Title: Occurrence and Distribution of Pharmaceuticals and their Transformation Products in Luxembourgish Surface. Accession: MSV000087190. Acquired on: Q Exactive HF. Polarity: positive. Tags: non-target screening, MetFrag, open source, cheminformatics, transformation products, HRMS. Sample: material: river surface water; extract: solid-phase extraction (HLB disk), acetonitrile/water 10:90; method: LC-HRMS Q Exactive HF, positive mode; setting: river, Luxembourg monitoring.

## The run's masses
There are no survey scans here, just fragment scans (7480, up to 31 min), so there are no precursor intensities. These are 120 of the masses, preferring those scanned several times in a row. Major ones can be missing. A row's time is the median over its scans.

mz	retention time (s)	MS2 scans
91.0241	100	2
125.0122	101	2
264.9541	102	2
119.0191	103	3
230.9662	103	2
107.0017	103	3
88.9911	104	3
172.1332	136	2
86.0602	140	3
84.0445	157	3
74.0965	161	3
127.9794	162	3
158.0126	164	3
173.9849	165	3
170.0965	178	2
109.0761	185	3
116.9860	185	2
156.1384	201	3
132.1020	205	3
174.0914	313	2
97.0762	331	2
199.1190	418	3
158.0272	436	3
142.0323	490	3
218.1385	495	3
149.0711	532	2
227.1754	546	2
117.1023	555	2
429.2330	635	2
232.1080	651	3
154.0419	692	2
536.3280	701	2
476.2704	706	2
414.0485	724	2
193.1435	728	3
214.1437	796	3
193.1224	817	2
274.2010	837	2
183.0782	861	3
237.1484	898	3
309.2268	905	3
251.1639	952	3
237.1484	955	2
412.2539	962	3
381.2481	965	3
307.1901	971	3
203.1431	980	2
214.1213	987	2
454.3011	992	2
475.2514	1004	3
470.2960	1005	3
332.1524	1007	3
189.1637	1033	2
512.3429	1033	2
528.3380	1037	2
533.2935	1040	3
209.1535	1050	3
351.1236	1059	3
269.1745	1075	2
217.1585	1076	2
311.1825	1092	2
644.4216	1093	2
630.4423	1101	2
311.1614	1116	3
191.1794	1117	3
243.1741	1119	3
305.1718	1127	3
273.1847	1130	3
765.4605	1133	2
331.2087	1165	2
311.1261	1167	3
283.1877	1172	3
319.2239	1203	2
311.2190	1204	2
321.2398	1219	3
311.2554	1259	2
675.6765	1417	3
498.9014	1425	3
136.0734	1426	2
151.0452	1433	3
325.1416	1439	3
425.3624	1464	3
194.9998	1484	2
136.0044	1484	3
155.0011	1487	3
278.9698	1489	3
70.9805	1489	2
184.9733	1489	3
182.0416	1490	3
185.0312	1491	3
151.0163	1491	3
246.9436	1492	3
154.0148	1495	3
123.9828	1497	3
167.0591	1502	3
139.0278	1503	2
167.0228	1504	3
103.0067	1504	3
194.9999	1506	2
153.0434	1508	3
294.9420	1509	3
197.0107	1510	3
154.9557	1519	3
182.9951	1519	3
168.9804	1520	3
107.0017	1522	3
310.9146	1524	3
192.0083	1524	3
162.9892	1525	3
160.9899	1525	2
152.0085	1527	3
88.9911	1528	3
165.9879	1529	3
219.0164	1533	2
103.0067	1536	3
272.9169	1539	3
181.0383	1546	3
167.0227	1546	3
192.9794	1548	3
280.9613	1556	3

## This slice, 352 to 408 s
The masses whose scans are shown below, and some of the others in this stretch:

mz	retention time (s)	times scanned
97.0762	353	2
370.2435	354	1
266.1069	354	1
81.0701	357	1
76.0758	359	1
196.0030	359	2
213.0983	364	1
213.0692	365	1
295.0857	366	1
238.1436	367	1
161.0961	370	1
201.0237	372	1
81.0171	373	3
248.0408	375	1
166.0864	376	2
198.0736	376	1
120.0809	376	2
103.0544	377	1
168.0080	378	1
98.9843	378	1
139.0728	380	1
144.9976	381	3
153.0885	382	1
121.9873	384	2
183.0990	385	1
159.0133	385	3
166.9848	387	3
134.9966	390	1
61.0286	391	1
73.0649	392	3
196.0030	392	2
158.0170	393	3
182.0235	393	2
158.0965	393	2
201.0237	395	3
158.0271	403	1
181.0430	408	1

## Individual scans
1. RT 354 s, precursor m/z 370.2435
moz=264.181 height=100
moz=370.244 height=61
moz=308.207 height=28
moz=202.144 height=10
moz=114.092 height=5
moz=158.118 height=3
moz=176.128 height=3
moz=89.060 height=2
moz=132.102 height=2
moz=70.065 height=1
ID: [M+H]+ of C16H35NO8, probably OCCOCCOCCN(CCOCCO)CCOCCOCCO. Confidence 0.72. Class: Benzene and substituted derivatives.
Candidates for C16H35NO8 [M+H]+, with the chance of each:
  0.72 OCCOCCOCCN(CCOCCO)CCOCCOCCO
  0.28 not listed
Peaks:
  370.244 C16H36NO8+ precursor
  308.207 C14H30NO6+ loss of C2H6O2
  264.181 C12H26NO5+ (piece *CCN(CCOCCO)CCOCCOCCO)
  202.144 C10H20NO3+
  114.092 C6H12NO+

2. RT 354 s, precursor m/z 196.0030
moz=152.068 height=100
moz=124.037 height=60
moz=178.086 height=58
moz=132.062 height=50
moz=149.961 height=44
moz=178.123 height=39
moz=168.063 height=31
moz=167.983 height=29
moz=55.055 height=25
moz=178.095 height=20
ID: Probably not a sample metabolite as such: iron adduct ion, FeC4H12O5+. This scan alone may not settle the call. Confidence 0.95.

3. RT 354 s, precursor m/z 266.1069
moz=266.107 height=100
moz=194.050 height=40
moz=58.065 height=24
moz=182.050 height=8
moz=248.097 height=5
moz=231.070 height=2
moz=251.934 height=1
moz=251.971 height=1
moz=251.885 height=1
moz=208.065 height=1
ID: Likely formula C11H15N5OS ([M+H]+, ion C11H16N5OS+). Confidence 0.76.
Candidates for C11H15N5OS [M+H]+, with the chance of each:
  0.49 CSc1nc(NCC=C(C)CO)c2[nH]cnc2n1
  0.51 not listed
Peaks:
  266.107 C11H16N5OS+ precursor
  248.097 C11H14N5S+ loss of H2O
  194.050 C7H8N5S+ loss of C4H8O
  182.050 C6H8N5S+ loss of C5H8O
  58.065 C3H8N+

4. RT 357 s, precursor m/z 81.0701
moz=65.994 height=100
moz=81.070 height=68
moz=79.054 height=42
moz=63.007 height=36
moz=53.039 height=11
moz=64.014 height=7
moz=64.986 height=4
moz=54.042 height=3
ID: Composition C6H9+; not identified further. Possibly formed in the source.

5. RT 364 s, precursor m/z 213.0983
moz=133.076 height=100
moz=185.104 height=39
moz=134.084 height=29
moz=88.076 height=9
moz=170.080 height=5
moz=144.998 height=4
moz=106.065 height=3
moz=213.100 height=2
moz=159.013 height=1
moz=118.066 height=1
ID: Best ion formula, uncertain: C8H13N4O3+.

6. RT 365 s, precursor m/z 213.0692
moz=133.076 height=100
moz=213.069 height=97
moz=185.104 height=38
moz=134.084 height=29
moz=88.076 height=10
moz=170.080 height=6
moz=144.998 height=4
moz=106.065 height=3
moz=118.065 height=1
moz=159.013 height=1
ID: Likely formula C9H12N2O2S ([M+H]+, ion C9H13N2O2S+). Confidence 0.93.
Peaks:
  213.069 C9H13N2O2S+ precursor
  134.084 C8H10N2+•
  133.076 C8H9N2+ loss of CH4O2S
  88.076 C4H10NO+

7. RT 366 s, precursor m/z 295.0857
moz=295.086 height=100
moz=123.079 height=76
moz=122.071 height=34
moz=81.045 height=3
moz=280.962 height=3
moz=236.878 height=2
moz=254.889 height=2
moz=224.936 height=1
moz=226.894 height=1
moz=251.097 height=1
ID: Best ion formula, uncertain: C12H15N4O3S+. Confidence 0.72.
Candidates for C12H14N4O3S [M+H]+, with the chance of each:
  0.13 Cc1ncc(Cn2c(C)c(CC(=O)O)sc2=O)c(N)n1 (in silico)
  0.87 not listed
Peaks:
  295.086 C12H15N4O3S+ precursor
  123.079 C6H9N3+•
  122.071 C6H8N3+
  81.045 C4H5N2+

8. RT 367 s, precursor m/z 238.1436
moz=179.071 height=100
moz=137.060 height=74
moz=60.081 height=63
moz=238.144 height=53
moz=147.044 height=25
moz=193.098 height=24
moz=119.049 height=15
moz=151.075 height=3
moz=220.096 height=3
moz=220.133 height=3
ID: Likely formula C13H20NO3 ([M]+, ion C13H20NO3+). Confidence 0.86.
Candidates for C13H20NO3 [M]+, with the chance of each:
  0.22 COC(=O)C(Cc1ccc(O)cc1)[N+](C)(C)C (in silico)
  0.78 not listed
Peaks:
  238.144 C13H20NO3+ precursor
  179.071 C10H11O3+ loss of C3H9N
  137.060 C8H9O2+
  119.049 C8H7O+
  60.081 C3H10N+

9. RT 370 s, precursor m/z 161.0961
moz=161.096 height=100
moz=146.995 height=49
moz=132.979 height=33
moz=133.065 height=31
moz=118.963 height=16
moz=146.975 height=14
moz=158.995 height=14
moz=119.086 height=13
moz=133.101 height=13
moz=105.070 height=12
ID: Best ion formula, uncertain: C11H13O+.

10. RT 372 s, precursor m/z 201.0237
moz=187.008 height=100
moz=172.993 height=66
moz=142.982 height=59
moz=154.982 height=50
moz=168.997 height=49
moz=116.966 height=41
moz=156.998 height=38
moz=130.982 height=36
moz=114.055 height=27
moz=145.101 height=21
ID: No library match. Formula: undetermined. Neutral losses: C2H4 to 172.993, CH4O to 168.997, C2H6O to 154.982.

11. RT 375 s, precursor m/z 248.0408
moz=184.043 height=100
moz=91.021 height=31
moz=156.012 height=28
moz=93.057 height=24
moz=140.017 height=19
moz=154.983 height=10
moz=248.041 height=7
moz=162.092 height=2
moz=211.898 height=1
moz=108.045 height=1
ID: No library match. Formula candidates: C9H14NO3S2+, score 0.58. Top candidate: [M+H]+ of C9H13NO3S2. Assuming C9H14NO3S2+: fragments: 184.043 C8H10NO2S+, 156.012 C6H6NO2S+, 154.983 C3H7O3S2+, 140.017 C6H6NOS+, 91.021 C3H7OS+.

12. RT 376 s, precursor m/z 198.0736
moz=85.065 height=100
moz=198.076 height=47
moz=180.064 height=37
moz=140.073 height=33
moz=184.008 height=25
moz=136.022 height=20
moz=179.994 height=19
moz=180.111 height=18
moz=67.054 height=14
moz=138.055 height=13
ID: Best ion formula, uncertain: C7H13NNaO4+. Confidence 0.59.
Peaks:
  198.076 C7H13NNaO4+ precursor
  180.064 C7H11NNaO3+ loss of H2O
  138.055 C7H8NO2+
  85.065 C5H9O+
  67.054 C5H7+

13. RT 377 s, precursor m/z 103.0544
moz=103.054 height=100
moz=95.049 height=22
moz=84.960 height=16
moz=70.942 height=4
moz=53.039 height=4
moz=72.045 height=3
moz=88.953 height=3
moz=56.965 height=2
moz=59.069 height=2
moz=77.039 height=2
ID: Composition C8H7+; not identified further. This ion alone may not settle the call.

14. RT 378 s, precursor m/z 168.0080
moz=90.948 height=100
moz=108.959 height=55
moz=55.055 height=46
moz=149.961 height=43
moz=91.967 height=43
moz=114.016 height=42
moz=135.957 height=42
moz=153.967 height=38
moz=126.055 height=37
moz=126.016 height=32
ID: Reads as inorganic or metal-containing ion. Confidence 0.80.

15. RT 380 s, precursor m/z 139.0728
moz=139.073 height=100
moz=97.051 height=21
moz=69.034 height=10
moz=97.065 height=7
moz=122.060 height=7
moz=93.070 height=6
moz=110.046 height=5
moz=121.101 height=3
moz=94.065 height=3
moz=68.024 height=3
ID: Composition C4H7N6+; not identified further. Possibly formed in the source.

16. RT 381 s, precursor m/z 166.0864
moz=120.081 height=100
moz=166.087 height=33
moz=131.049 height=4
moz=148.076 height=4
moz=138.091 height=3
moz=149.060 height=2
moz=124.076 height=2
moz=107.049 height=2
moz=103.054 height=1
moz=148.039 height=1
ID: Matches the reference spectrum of Phenylalanine. Formula C9H11NO2, ion [M+H]+, structure c1ccc(CC(N)C(=O)O)cc1. Stereochemistry is not determined. Belongs to Organic acids and derivatives / Carboxylic acids and derivatives.
Peaks:
  166.087 C9H12NO2+ precursor
  149.060 C9H9O2+ loss of NH3
  131.049 C9H7O+ loss of H2O + NH3
  120.081 C8H10N+ loss of CH2O2
  107.049 C7H7O+ loss of C2H5NO
  103.054 C8H7+ loss of CH5NO2

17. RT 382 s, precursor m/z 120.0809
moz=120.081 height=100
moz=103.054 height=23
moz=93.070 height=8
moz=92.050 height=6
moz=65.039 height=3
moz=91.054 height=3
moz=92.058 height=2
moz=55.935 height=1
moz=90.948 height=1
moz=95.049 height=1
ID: Composition C8H10N+; not identified further. Confidence 1.00. Class: Organonitrogen compounds. Possibly formed in the source.
Peaks:
  120.081 C8H10N+ precursor
  103.054 C8H7+ loss of NH3
  93.070 C7H9+ loss of HCN
  92.050 C6H6N+ loss of C2H4
  91.054 C7H7+ loss of CH3N
  65.039 C5H5+ loss of C3H5N

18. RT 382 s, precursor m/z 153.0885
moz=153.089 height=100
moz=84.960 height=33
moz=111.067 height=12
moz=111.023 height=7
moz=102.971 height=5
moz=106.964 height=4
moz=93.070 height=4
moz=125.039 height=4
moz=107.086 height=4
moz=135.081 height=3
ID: Best ion formula, uncertain: C5H9N6+. The call may need more than this one scan.

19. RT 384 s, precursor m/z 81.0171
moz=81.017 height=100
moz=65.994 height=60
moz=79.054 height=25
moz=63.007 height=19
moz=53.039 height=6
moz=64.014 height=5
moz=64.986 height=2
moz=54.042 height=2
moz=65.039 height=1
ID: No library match. Formula: undetermined. Neutral losses: H2O to 63.007.

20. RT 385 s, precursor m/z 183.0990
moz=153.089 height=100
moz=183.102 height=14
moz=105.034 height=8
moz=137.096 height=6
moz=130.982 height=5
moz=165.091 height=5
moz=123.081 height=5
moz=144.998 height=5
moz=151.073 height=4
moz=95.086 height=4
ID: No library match. Formula: undetermined. Neutral losses: CH2O to 153.089.

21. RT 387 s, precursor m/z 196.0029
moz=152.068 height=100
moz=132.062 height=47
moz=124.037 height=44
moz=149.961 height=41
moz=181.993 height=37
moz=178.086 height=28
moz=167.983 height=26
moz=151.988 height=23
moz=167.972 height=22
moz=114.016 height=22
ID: Reads as inorganic or metal-containing ion. This scan alone may not settle the call. Confidence 0.78.

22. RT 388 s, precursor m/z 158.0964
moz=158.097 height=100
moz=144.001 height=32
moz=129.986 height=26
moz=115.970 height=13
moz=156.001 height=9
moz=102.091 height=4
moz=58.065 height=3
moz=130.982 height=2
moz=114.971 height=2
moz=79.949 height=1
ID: Best ion formula, uncertain: C11H12N+. The call may need more than this one scan.

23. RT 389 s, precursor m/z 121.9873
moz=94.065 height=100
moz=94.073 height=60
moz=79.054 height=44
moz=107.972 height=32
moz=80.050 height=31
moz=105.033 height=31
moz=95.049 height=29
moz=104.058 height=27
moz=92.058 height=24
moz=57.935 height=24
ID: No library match. Formula: undetermined.

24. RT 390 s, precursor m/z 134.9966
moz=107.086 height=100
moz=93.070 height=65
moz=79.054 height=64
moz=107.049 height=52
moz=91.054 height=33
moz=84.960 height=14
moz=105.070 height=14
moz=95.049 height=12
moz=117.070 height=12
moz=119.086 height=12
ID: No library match. Formula: undetermined.

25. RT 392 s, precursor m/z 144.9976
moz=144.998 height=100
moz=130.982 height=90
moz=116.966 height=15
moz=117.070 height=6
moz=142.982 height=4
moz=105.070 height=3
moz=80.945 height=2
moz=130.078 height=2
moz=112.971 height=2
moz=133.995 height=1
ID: Reads as inorganic or metal-containing ion. Confidence 0.80.

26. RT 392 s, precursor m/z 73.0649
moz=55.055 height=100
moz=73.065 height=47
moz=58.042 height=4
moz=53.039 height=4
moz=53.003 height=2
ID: Likely formula C4H8O ([M+H]+, ion C4H9O+). Confidence 0.95. Class: Organooxygen compounds.
Candidates for C4H8O [M+H]+, with the chance of each:
  0.47 Butanone, CCC(C)=O
  0.11 2-methylpropanal, CC(C)C=O
  0.42 not listed
Peaks:
  73.065 C4H9O+ precursor
  55.055 C4H7+ loss of H2O

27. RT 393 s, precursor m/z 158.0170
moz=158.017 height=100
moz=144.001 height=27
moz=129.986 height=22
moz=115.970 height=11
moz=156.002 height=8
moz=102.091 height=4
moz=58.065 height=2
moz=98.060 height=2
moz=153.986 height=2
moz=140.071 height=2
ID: Reads as metal adduct ion. Confidence 0.65.

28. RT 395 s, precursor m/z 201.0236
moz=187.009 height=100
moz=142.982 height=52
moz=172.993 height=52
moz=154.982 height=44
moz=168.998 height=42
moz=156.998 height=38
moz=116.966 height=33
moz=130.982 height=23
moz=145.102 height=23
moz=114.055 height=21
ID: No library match. Formula: undetermined. Neutral losses: C2H4 to 172.993, CH4O to 168.998, C2H6O to 154.982.

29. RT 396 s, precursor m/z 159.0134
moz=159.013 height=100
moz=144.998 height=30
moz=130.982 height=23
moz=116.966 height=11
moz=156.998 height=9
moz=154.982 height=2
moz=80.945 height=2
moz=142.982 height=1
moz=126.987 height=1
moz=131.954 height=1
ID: Reads as inorganic or metal-containing ion. This scan alone may not settle the call. Confidence 0.78.

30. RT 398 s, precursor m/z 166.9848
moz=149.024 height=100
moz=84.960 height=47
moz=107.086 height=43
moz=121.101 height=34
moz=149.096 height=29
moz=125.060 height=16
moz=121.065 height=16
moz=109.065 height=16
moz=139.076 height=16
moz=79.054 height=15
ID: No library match. Formula: undetermined.

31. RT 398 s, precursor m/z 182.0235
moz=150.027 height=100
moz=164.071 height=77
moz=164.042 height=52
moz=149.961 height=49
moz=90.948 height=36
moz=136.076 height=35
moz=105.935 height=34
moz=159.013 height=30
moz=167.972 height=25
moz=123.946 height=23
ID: Probably not a sample metabolite as such: iron adduct ion, FeC4H14O4+. Confidence 0.90.

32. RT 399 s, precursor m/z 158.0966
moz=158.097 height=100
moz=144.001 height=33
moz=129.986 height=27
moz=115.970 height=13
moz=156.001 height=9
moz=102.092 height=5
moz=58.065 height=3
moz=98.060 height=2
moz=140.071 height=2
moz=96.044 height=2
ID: Best ion formula, uncertain: C11H12N+. The call may need more than this one scan.

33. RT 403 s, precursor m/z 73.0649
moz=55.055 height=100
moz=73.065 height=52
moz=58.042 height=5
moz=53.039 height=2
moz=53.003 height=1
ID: Likely formula C4H8O ([M+H]+, ion C4H9O+). Confidence 0.95. Class: Organooxygen compounds.
Candidates for C4H8O [M+H]+, with the chance of each:
  0.47 Butanone, CCC(C)=O
  0.11 2-methylpropanal, CC(C)C=O
  0.42 not listed
Peaks:
  73.065 C4H9O+ precursor
  55.055 C4H7+ loss of H2O

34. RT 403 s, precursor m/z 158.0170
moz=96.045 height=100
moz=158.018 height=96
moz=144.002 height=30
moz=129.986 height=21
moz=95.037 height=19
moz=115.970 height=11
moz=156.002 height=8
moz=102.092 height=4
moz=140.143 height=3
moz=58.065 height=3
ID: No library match. Formula: undetermined. Neutral losses: C2H4 to 129.986, C3H6 to 115.970.

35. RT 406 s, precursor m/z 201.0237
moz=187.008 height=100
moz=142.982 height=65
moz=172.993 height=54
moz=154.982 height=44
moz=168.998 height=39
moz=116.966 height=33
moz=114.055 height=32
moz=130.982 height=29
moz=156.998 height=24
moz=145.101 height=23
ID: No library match. Formula: undetermined. Neutral losses: C2H4 to 172.993, CH4O to 168.998, C2H6O to 154.982.

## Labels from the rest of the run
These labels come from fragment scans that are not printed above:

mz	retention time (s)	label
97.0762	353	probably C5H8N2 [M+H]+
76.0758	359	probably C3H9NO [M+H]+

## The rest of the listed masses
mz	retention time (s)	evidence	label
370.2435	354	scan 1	likely OCCOCCOCCN(CCOCCO)CCOCCOCCO, C16H35NO8 [M+H]+, usually a lab contaminant
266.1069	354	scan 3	probably C11H15N5OS [M+H]+
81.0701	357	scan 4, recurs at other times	probably C6H9+ (perhaps background, or a peak's tail)
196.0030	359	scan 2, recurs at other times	probably an iron adduct ion (perhaps background, or a peak's tail)
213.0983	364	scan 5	tentatively C8H13N4O3+
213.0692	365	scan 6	probably C9H12N2O2S [M+H]+
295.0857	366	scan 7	tentatively C12H15N4O3S+
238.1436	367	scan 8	probably C13H20NO3 [M]+
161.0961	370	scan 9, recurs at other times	tentatively C11H13O+ (perhaps background, or a peak's tail)
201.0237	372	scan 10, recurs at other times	unknown (perhaps background, or a peak's tail)
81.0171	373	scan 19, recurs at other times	unknown (perhaps background, or a peak's tail)
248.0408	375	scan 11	unknown
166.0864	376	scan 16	putatively Phenylalanine, C9H11NO2 [M+H]+
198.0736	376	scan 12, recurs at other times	tentatively C7H13NNaO4+ (perhaps background, or a peak's tail)
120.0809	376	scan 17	C8H10N+
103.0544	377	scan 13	probably C8H7+
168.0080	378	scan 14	probably an inorganic or metal-containing ion
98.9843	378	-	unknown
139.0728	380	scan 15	probably C4H7N6+
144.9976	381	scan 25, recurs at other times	probably an inorganic or metal-containing ion (perhaps background, or a peak's tail)
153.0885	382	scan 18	tentatively C5H9N6+
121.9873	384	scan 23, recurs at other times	unknown (perhaps background, or a peak's tail)
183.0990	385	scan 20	unknown
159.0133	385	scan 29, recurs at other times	probably an inorganic or metal-containing ion (perhaps background, or a peak's tail)
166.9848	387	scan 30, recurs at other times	unknown (perhaps background, or a peak's tail)
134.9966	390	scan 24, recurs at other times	unknown (perhaps background, or a peak's tail)
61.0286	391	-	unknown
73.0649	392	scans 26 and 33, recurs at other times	probably C4H8O [M+H]+ (perhaps background, or a peak's tail)
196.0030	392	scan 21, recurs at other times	probably an inorganic or metal-containing ion (perhaps background, or a peak's tail)
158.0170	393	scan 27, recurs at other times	probably a metal adduct ion (perhaps background, or a peak's tail)
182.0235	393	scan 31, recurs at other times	probably an iron adduct ion (perhaps background, or a peak's tail)
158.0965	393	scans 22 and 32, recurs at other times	tentatively C11H12N+ (perhaps background, or a peak's tail)
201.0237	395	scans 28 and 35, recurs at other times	unknown (perhaps background, or a peak's tail)
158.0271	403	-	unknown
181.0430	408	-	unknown